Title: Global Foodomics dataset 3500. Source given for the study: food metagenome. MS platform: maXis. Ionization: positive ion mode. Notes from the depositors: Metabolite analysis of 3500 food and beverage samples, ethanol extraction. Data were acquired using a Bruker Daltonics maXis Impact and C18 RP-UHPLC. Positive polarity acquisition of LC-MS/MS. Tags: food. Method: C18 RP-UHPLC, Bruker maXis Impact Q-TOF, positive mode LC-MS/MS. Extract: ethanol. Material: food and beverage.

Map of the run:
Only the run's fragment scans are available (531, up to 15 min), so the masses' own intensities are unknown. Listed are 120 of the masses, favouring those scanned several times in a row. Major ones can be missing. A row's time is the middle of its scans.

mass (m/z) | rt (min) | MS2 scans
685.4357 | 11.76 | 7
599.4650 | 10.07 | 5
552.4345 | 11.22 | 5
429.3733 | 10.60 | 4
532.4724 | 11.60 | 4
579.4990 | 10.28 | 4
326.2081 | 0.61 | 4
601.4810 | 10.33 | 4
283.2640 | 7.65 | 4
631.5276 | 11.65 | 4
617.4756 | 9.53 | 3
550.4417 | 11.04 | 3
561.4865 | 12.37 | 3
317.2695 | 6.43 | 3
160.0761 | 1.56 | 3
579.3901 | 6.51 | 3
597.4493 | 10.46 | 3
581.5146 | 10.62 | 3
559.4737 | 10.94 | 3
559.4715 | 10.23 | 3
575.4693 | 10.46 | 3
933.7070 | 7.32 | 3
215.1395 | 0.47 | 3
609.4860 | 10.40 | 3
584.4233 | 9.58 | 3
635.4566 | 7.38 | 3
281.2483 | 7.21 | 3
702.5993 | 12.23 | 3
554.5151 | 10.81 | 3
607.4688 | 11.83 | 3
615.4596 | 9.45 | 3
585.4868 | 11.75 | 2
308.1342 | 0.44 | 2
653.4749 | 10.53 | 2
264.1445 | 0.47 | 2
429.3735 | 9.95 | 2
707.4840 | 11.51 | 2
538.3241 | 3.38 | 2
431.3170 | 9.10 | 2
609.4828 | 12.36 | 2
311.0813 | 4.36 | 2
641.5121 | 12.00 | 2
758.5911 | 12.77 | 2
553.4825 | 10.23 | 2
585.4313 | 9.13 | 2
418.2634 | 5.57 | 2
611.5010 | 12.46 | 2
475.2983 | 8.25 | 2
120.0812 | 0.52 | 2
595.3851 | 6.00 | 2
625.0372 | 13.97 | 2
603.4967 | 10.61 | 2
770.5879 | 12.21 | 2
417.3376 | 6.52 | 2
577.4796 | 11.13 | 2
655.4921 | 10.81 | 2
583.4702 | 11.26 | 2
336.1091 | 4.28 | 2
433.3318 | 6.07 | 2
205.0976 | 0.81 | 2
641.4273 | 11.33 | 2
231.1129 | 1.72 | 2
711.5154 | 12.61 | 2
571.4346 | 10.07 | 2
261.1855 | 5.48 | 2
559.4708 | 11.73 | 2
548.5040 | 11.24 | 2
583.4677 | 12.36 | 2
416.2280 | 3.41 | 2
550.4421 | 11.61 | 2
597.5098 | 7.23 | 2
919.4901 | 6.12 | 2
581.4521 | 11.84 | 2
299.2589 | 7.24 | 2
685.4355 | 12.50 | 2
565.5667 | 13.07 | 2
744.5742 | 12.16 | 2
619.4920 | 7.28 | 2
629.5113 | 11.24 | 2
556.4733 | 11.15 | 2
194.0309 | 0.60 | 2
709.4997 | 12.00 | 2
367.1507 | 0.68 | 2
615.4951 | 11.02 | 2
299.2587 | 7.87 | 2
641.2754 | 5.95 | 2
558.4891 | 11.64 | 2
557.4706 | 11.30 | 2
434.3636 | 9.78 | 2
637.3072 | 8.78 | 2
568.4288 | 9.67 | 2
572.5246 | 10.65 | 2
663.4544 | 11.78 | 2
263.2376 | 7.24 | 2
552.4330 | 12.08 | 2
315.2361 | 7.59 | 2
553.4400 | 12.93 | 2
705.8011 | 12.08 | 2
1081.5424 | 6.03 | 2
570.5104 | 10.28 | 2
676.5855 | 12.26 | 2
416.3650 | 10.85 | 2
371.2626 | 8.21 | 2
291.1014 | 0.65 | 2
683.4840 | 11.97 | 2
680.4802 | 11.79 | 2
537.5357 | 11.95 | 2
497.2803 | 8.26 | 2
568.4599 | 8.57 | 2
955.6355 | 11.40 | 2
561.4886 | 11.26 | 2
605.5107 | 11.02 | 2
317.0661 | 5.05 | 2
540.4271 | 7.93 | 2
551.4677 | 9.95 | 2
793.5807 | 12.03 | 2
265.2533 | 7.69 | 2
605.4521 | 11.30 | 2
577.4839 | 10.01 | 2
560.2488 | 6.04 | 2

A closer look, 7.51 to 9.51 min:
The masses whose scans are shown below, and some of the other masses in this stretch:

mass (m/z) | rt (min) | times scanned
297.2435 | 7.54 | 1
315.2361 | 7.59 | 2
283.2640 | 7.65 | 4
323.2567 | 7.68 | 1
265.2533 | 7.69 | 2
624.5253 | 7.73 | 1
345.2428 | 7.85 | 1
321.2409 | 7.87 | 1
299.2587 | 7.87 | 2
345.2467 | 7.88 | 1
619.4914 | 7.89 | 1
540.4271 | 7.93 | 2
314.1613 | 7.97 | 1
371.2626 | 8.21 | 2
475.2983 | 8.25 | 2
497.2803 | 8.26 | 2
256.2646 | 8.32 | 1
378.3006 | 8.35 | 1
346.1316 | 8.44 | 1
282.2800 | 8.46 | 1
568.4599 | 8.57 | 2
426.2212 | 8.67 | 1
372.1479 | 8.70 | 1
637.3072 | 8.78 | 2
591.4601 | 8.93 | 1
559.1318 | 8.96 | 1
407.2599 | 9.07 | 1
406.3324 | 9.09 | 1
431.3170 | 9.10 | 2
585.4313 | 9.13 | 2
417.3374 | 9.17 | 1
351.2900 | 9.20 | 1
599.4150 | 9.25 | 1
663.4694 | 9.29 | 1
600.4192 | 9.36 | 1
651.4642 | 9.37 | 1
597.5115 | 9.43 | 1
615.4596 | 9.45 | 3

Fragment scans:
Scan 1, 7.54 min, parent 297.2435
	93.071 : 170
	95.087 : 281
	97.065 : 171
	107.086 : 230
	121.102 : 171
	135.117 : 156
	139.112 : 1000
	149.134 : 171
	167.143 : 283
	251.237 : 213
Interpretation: Ion formula C18H33O3+; adduct and structure open. This scan alone may not settle the call. (p = 0.95).
Assigned peaks:
- 167.143 C11H19O+
- 149.134 C11H17+
- 139.112 C9H15O+
- 135.117 C10H15+
- 121.102 C9H13+
- 107.086 C8H11+
- 97.065 C6H9O+
- 95.087 C7H11+
- 93.071 C7H9+

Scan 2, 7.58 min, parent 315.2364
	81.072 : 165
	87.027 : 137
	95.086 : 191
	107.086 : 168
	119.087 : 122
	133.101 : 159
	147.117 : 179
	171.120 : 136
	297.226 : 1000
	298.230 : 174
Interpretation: Mass differences fit H2O to 297.226. Tentative formulas, best first: C18H35O2S+ 0.60. Top candidate: [M+H]+ of C18H34O2S. If C18H35O2S+: assigned ions: 297.226 C18H33OS+, 147.117 C11H15+, 133.101 C10H13+, 107.086 C8H11+, 95.086 C7H11+, 87.027 C4H7S+. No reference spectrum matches.

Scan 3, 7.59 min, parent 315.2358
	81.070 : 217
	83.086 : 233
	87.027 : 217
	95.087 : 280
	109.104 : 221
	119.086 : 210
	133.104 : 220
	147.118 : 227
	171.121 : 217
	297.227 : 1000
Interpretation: Ion formula probably C18H35O2S+. (p = 0.56).
Structure candidates for C18H34O2S [M+H]+, most likely first:
- 8-(5-hexylthiolan-2-yl)octanoic acid, CCCCCCC1CCC(CCCCCCCC(=O)O)S1: 0.18
- 8-(3-octylthiiran-2-yl)octanoic acid, CCCCCCCCC1SC1CCCCCCCC(=O)O: 0.09
- none of these: 0.73
Assigned peaks:
- 297.227 C18H33OS+ (loss of H2O)
- 171.121 C10H19S+
- 147.118 C11H15+
- 119.086 C9H11+
- 87.027 C4H7S+
- 83.086 C6H11+
- 81.070 C6H9+

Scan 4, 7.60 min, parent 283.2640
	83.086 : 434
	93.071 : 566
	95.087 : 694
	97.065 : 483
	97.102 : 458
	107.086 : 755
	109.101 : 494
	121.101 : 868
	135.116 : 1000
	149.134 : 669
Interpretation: Ion C18H35O2+, likely [M+H]+ of C18H34O2; structure open. (p = 0.86). Likely class: Fatty Acyls.
Assigned peaks:
- 149.134 C11H17+
- 135.116 C10H15+
- 121.101 C9H13+
- 109.101 C8H13+
- 107.086 C8H11+
- 97.102 C7H13+
- 97.065 C6H9O+
- 95.087 C7H11+
- 93.071 C7H9+
- 83.086 C6H11+

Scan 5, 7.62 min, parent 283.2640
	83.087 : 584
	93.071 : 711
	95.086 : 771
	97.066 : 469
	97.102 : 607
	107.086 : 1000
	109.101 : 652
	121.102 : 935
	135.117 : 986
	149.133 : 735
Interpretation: Ion C18H35O2+, likely [M+H]+ of C18H34O2; structure open. (p = 0.86). Likely class: Fatty Acyls.
Assigned peaks:
- 149.133 C11H17+
- 135.117 C10H15+
- 121.102 C9H13+
- 109.101 C8H13+
- 107.086 C8H11+
- 97.102 C7H13+
- 97.066 C6H9O+
- 95.086 C7H11+
- 93.071 C7H9+

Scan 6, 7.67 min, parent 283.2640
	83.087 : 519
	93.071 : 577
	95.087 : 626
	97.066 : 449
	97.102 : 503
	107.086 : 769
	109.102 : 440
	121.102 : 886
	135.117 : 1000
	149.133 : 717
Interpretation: Ion C18H35O2+, likely [M+H]+ of C18H34O2; structure open. (p = 0.87). Likely class: Fatty Acyls.
Assigned peaks:
- 149.133 C11H17+
- 135.117 C10H15+
- 121.102 C9H13+
- 109.102 C8H13+
- 107.086 C8H11+
- 97.102 C7H13+
- 97.066 C6H9O+
- 95.087 C7H11+
- 93.071 C7H9+
- 83.087 C6H11+

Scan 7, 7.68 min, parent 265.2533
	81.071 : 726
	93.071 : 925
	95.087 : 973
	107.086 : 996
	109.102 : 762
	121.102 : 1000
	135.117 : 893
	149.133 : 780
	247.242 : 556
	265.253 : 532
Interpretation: Appears at about the same time as scan 4, and together they fit one molecule, C18H34O2, as [M+H]+ there and [M+H-H2O]+ here. The ion is then C18H33O+.
Assigned peaks:
- 265.253 C18H33O+ precursor
- 247.242 C18H31+ (loss of H2O)
- 149.133 C11H17+
- 135.117 C10H15+
- 121.102 C9H13+
- 109.102 C8H13+
- 107.086 C8H11+
- 95.087 C7H11+
- 93.071 C7H9+

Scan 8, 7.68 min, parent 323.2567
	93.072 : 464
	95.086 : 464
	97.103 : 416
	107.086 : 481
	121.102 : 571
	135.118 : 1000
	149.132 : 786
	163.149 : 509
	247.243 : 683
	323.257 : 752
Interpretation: Ion formula probably C18H36NaO3+. (p = 0.75).
Structure candidates for C18H36O3 [M+Na]+, most likely first:
- 18-hydroxyoctadecanoic acid, O=C(O)CCCCCCCCCCCCCCCCCO: 0.24
- 10(S)-Hydroxyoctadecanoic acid, CCCCCCCCC(O)CCCCCCCCC(=O)O: 0.11
- 9-hydroxy-octadecanoate, CCCCCCCCCC(O)CCCCCCCC(=O)O: 0.04
- 11-Hydroxystearic acid, CCCCCCCC(O)CCCCCCCCCC(=O)O: 0.04
- none of these: 0.57
Assigned peaks:
- 323.257 C18H36NaO3+ precursor
- 247.243 C18H31+
- 163.149 C12H19+
- 149.132 C11H17+
- 135.118 C10H15+
- 121.102 C9H13+
- 107.086 C8H11+
- 95.086 C7H11+

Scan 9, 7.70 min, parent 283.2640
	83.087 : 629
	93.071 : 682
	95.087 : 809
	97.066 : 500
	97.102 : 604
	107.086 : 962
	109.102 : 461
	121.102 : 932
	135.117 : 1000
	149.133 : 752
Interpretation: Ion C18H35O2+, likely [M+H]+ of C18H34O2; structure open. (p = 0.87). Likely class: Fatty Acyls.
Assigned peaks:
- 149.133 C11H17+
- 135.117 C10H15+
- 121.102 C9H13+
- 109.102 C8H13+
- 107.086 C8H11+
- 97.102 C7H13+
- 97.066 C6H9O+
- 95.087 C7H11+
- 93.071 C7H9+
- 83.087 C6H11+

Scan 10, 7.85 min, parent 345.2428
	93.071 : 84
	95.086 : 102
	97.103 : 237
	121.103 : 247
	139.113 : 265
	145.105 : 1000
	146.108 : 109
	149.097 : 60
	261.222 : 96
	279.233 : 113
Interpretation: Ion C22H33O3+, likely [M+H]+ of C22H32O3; structure open.

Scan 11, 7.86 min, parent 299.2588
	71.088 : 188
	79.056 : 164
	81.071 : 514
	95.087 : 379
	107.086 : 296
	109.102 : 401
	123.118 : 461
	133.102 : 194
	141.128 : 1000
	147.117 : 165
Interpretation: Tentatively 10-Oxooctadecanoic acid, CCCCCCCCC(=O)CCCCCCCCC(=O)O (C18H34O3, [M+H]+). (p = 0.65). Likely class: Fatty Acyls.
Structure candidates for C18H34O3 [M+H]+, most likely first:
- 10-Oxooctadecanoic acid, CCCCCCCCC(=O)CCCCCCCCC(=O)O: 0.65
- none of these: 0.35
Assigned peaks:
- 147.117 C11H15+
- 141.128 C9H17O+
- 133.102 C10H13+
- 123.118 C9H15+
- 109.102 C8H13+
- 107.086 C8H11+
- 81.071 C6H9+

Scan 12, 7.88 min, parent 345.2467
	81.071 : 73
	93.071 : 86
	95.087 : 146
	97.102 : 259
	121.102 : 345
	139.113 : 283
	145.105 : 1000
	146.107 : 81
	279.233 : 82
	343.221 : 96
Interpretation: Ion formula probably C19H37O3S+. (p = 0.52).
Assigned peaks:
- 279.233 C18H31O2+
- 145.105 C8H17S+
- 139.113 C9H15O+
- 121.102 C9H13+
- 97.102 C7H13+

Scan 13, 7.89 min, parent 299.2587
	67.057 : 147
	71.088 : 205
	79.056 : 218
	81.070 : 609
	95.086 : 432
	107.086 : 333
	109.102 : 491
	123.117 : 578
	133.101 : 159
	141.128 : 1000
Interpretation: Tentatively 10-Oxooctadecanoic acid, CCCCCCCCC(=O)CCCCCCCCC(=O)O (C18H34O3, [M+H]+). (p = 0.65). Likely class: Fatty Acyls.
Structure candidates for C18H34O3 [M+H]+, most likely first:
- 10-Oxooctadecanoic acid, CCCCCCCCC(=O)CCCCCCCCC(=O)O: 0.65
- none of these: 0.35
Assigned peaks:
- 141.128 C9H17O+
- 133.101 C10H13+
- 123.117 C9H15+
- 109.102 C8H13+
- 107.086 C8H11+
- 95.086 C7H11+
- 81.070 C6H9+
- 79.056 C6H7+

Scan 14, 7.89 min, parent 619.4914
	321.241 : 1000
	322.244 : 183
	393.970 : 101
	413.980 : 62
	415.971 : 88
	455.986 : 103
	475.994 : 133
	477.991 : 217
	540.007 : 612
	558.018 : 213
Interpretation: Appears at about the same time as scan 11, and the two masses fit one molecule, C18H34O3, as [M+H]+ there and [2M+Na]+ here. The ion is then C36H68NaO6+.

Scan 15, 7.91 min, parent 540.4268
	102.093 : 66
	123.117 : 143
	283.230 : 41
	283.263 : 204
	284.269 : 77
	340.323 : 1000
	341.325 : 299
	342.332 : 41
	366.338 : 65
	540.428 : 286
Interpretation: Ion C31H58NO6+, likely [M+H]+ of C31H57NO6; structure open. (p = 0.81). Likely class: Fatty Acyls.
Structure candidates for C31H57NO6 [M+H]+, most likely first:
- CCCCCCCCCCCCCCCC(=O)OCCN1C(C)(C)CC(OC(=O)CCC(=O)O)CC1(C)C (in silico): 0.23
- none of these: 0.77
Assigned peaks:
- 540.428 C31H58NO6+ precursor
- 366.338 C23H44NO2+
- 340.323 C21H42NO2+
- 123.117 C9H15+

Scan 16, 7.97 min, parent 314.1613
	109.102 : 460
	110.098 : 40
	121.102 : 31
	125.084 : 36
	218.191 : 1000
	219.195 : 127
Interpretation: By mass alone: 109.102 C8H13+. Tentative formulas, best first: C16H28NOS2+ 0.23. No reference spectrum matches.

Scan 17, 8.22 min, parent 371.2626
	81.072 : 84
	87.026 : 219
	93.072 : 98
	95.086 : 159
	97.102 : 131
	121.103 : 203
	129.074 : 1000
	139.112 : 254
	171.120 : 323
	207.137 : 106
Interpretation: By mass alone: 139.112 C9H15O+, 97.102 C7H13+, 95.086 C7H11+. Formula: undetermined. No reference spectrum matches.

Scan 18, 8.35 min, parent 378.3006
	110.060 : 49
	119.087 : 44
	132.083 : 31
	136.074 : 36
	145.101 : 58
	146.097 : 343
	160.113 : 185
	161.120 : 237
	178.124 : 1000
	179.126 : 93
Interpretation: Ion formula probably C23H40NO3+. (p = 0.84).
Assigned peaks:
- 178.124 C11H16NO+
- 161.120 C11H15N+•
- 160.113 C11H14N+
- 146.097 C10H12N+
- 110.060 C6H8NO+

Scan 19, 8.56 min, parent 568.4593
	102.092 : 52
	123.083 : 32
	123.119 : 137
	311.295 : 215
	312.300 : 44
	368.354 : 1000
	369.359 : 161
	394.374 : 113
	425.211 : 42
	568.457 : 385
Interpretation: Ion C33H62NO6+, likely [M+H]+ of C33H61NO6; structure open. This scan alone may not settle the call. (p = 0.80).
Structure candidates for C33H61NO6 [M+H]+, most likely first:
- CCCCCCCCCCCCCCCCCC(=O)OCCN1C(C)(C)CC(OC(=O)CCC(=O)O)CC1(C)C (in silico): 0.16
- none of these: 0.84
Assigned peaks:
- 568.457 C33H62NO6+ precursor
- 368.354 C23H46NO2+
- 311.295 C20H39O2+
- 102.092 C5H12NO+

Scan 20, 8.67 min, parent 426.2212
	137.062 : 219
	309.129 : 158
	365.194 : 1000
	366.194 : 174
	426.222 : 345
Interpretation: Ion formula probably C24H32N3O2S+.

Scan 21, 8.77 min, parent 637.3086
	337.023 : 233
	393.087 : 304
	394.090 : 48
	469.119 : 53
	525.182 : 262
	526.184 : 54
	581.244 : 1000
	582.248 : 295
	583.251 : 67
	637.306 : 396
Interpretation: Ion formula probably C33H51O8P2+. (p = 0.58).
Structure candidates for C33H50O8P2 [M+H]+, most likely first:
- CC(C)(C)c1ccc(OP2(=O)OCC3(CO2)COP(=O)(Oc2ccc(C(C)(C)C)cc2C(C)(C)C)OC3)c(C(C)(C)C)c1: 0.47
- none of these: 0.53
Assigned peaks:
- 637.306 C33H51O8P2+ precursor
- 581.244 C29H43O8P2+ (loss of C4H8)
- 525.182 C25H35O8P2+
- 469.119 C21H27O8P2+
- 393.087 C15H23O8P2+

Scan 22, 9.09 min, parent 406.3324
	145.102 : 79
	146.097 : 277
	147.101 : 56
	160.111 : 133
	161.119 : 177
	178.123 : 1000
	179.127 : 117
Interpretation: Ion C25H44NO3+, likely [M+H]+ of C25H43NO3; structure open. (p = 0.81).
Assigned peaks:
- 178.123 C11H16NO+
- 146.097 C10H12N+
- 145.102 C11H13+

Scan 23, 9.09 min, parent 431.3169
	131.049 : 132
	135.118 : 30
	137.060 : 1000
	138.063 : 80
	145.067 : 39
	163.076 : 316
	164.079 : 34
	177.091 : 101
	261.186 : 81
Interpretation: Ion formula probably C27H43O4+. This spectrum alone may not be enough to confirm it. (p = 0.61).
Assigned peaks:
- 261.186 C17H25O2+
- 163.076 C10H11O2+
- 137.060 C8H9O2+

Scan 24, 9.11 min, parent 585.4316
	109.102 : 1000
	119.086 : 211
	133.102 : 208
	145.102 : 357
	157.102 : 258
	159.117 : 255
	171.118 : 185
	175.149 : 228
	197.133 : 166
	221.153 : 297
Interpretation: Ion C40H57O3+, likely [M+H]+ of C40H56O3; structure open. (p = 0.82). Likely class: Prenol lipids.
Structure candidates for C40H56O3 [M+H]+, most likely first:
- Antheraxanthin, CC(C=CC=C(C)C=CC1=C(C)CC(O)CC1(C)C)=CC=CC=C(C)C=CC=C(C)C=CC12OC1(C)CC(O)CC2(C)C: 0.24
- capsanthin, CC(C=CC=C(C)C=CC(=O)C1(C)CC(O)CC1(C)C)=CC=CC=C(C)C=CC=C(C)C=CC1=C(C)CC(O)CC1(C)C: 0.21
- CC(=O)CCCC(C)(C)C(=O)C=CC(C)=CC=CC(C)=CC=CC=C(C)C=CC=C(C)C=CC12OC1(C)CCCC2(C)C: 0.04
- none of these: 0.51
Assigned peaks:
- 197.133 C15H17+
- 175.149 C13H19+
- 171.118 C13H15+
- 159.117 C12H15+
- 157.102 C12H13+
- 145.102 C11H13+
- 133.102 C10H13+
- 119.086 C9H11+
- 109.102 C8H13+

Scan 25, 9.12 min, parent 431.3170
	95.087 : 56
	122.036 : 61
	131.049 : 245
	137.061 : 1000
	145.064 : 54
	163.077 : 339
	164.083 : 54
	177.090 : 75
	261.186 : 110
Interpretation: Ion C27H43O4+, likely [M+H]+ of C27H42O4; structure open. (p = 0.71).
Structure candidates for C27H42O4 [M+H]+, most likely first:
- CCCCCC1CC(CCc2ccc(O)c(OC)c2)OC(C=C(C)CCC=C(C)C)O1: 0.49
- none of these: 0.51
Assigned peaks:
- 261.186 C17H25O2+
- 163.077 C10H11O2+
- 137.061 C8H9O2+
- 131.049 C9H7O+
- 95.087 C7H11+

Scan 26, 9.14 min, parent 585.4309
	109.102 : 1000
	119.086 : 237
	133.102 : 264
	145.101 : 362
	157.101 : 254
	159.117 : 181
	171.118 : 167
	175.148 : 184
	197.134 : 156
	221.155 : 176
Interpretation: Ion C40H57O3+, likely [M+H]+ of C40H56O3; structure open. (p = 0.82). Likely class: Prenol lipids.
Structure candidates for C40H56O3 [M+H]+, most likely first:
- Antheraxanthin, CC(C=CC=C(C)C=CC1=C(C)CC(O)CC1(C)C)=CC=CC=C(C)C=CC=C(C)C=CC12OC1(C)CC(O)CC2(C)C: 0.24
- capsanthin, CC(C=CC=C(C)C=CC(=O)C1(C)CC(O)CC1(C)C)=CC=CC=C(C)C=CC=C(C)C=CC1=C(C)CC(O)CC1(C)C: 0.21
- CC(=O)CCCC(C)(C)C(=O)C=CC(C)=CC=CC(C)=CC=CC=C(C)C=CC=C(C)C=CC12OC1(C)CCCC2(C)C: 0.04
- none of these: 0.51
Assigned peaks:
- 221.155 C14H21O2+
- 197.134 C15H17+
- 175.148 C13H19+
- 171.118 C13H15+
- 159.117 C12H15+
- 157.101 C12H13+
- 145.101 C11H13+
- 133.102 C10H13+
- 119.086 C9H11+
- 109.102 C8H13+

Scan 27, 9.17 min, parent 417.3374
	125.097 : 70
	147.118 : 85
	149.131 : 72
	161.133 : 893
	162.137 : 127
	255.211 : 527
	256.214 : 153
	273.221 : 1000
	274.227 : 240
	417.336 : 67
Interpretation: By mass alone: 161.133 C12H17+, 147.118 C11H15+, 125.097 C8H13O+. Formula: undetermined. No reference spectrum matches.

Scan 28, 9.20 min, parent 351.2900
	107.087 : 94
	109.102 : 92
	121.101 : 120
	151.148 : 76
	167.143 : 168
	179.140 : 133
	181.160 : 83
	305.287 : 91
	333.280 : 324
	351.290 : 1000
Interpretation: Ion C22H39O3+, likely [M+H]+ of C22H38O3; structure open. (p = 0.91).
Structure candidates for C22H38O3 [M+H]+, most likely first:
- 3,4-Dimethyl-5-pentyl-2-furanundecanoic acid, CCCCCc1oc(CCCCCCCCCCC(=O)O)c(C)c1C: 0.50
- none of these: 0.50
Assigned peaks:
- 351.290 C22H39O3+ precursor
- 333.280 C22H37O2+ (loss of H2O)
- 181.160 C12H21O+
- 167.143 C11H19O+
- 121.101 C9H13+
- 109.102 C8H13+

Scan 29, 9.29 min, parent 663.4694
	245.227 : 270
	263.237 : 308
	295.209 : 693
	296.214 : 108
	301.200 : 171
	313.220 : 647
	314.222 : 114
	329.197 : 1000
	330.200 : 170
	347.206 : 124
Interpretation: Formula: undetermined. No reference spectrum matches.

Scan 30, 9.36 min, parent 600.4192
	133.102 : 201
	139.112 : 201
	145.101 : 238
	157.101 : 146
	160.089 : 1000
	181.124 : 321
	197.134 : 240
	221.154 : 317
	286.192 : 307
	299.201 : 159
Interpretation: By mass alone: 157.101 C12H13+, 139.112 C9H15O+, 133.102 C10H13+. Formula: undetermined. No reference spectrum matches.

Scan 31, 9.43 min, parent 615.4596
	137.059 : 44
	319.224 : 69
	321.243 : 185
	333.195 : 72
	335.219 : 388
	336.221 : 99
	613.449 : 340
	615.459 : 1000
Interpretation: Ion formula probably C36H64NaO6+. (p = 0.56).
Assigned peaks:
- 615.459 C36H64NaO6+ precursor
- 335.219 C18H32NaO4+
- 321.243 C20H33O3+
- 319.224 C18H32NaO3+

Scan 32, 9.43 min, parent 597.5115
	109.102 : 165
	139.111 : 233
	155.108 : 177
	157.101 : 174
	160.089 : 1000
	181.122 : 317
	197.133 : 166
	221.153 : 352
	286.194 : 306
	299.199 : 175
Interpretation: By mass alone: 109.102 C8H13+. Formula: undetermined. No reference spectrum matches.

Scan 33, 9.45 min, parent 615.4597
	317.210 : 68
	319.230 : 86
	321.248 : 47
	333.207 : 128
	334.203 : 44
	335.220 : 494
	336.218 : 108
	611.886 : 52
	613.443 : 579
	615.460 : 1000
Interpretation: Ion formula probably C36H64NaO6+. This scan alone may not settle the call.

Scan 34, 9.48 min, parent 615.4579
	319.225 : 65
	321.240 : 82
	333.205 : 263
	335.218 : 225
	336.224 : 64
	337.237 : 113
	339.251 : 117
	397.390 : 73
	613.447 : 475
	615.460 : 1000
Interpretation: Ion formula probably C36H64NaO6+. This scan alone may not settle the call.

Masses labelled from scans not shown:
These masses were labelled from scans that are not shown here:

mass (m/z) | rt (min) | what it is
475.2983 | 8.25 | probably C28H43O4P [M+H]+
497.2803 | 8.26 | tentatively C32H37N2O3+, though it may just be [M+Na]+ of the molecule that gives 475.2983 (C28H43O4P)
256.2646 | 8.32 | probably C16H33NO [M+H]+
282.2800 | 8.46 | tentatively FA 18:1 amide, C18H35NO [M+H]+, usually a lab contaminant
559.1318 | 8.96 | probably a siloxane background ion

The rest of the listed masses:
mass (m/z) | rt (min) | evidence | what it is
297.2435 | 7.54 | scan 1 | probably C18H33O3+
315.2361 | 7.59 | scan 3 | tentatively C18H35O2S+
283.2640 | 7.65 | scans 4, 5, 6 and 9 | probably C18H34O2 [M+H]+
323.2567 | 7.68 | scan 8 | tentatively C18H36NaO3+
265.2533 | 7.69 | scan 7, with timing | probably [M+H-H2O]+ of the molecule that gives 283.2640 (C18H34O2)
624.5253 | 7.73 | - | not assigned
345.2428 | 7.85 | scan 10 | probably C22H32O3 [M+H]+
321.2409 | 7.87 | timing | probably [M+Na]+ of the molecule that gives 299.2587 (tentatively 10-Oxooctadecanoic acid)
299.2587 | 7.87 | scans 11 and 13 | tentatively 10-Oxooctadecanoic acid, C18H34O3 [M+H]+
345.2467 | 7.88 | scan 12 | tentatively C19H37O3S+
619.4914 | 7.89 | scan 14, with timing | probably [2M+Na]+ of the molecule that gives 299.2587 (tentatively 10-Oxooctadecanoic acid)
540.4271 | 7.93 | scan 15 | probably C31H57NO6 [M+H]+
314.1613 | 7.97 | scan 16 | not assigned
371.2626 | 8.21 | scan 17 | not assigned
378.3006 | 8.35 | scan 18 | tentatively C23H40NO3+
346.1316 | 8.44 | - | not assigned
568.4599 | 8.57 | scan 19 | probably C33H61NO6 [M+H]+
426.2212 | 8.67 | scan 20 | tentatively C24H32N3O2S+
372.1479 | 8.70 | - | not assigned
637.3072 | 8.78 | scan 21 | tentatively C33H51O8P2+
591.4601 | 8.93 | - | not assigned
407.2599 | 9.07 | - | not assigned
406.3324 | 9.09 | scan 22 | probably C25H43NO3 [M+H]+
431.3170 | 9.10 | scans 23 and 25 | probably C27H42O4 [M+H]+
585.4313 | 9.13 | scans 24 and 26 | probably C40H56O3 [M+H]+
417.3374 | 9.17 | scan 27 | not assigned
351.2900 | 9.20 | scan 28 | probably C22H38O3 [M+H]+
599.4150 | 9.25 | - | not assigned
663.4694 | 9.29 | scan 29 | not assigned
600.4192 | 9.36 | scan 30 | not assigned
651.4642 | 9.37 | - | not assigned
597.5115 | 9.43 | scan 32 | not assigned
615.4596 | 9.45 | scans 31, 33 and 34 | tentatively C36H64NaO6+

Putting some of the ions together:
- At 7.65 min, 2 masses probably come from one molecule, C18H34O2: 283.2640 [M+H]+ and 265.2533 [M+H-H2O]+.
- At 7.87 min, 3 masses probably come from one molecule, tentatively 10-Oxooctadecanoic acid (C18H34O3): 299.2587 [M+H]+, 321.2409 [M+Na]+ and 619.4914 [2M+Na]+.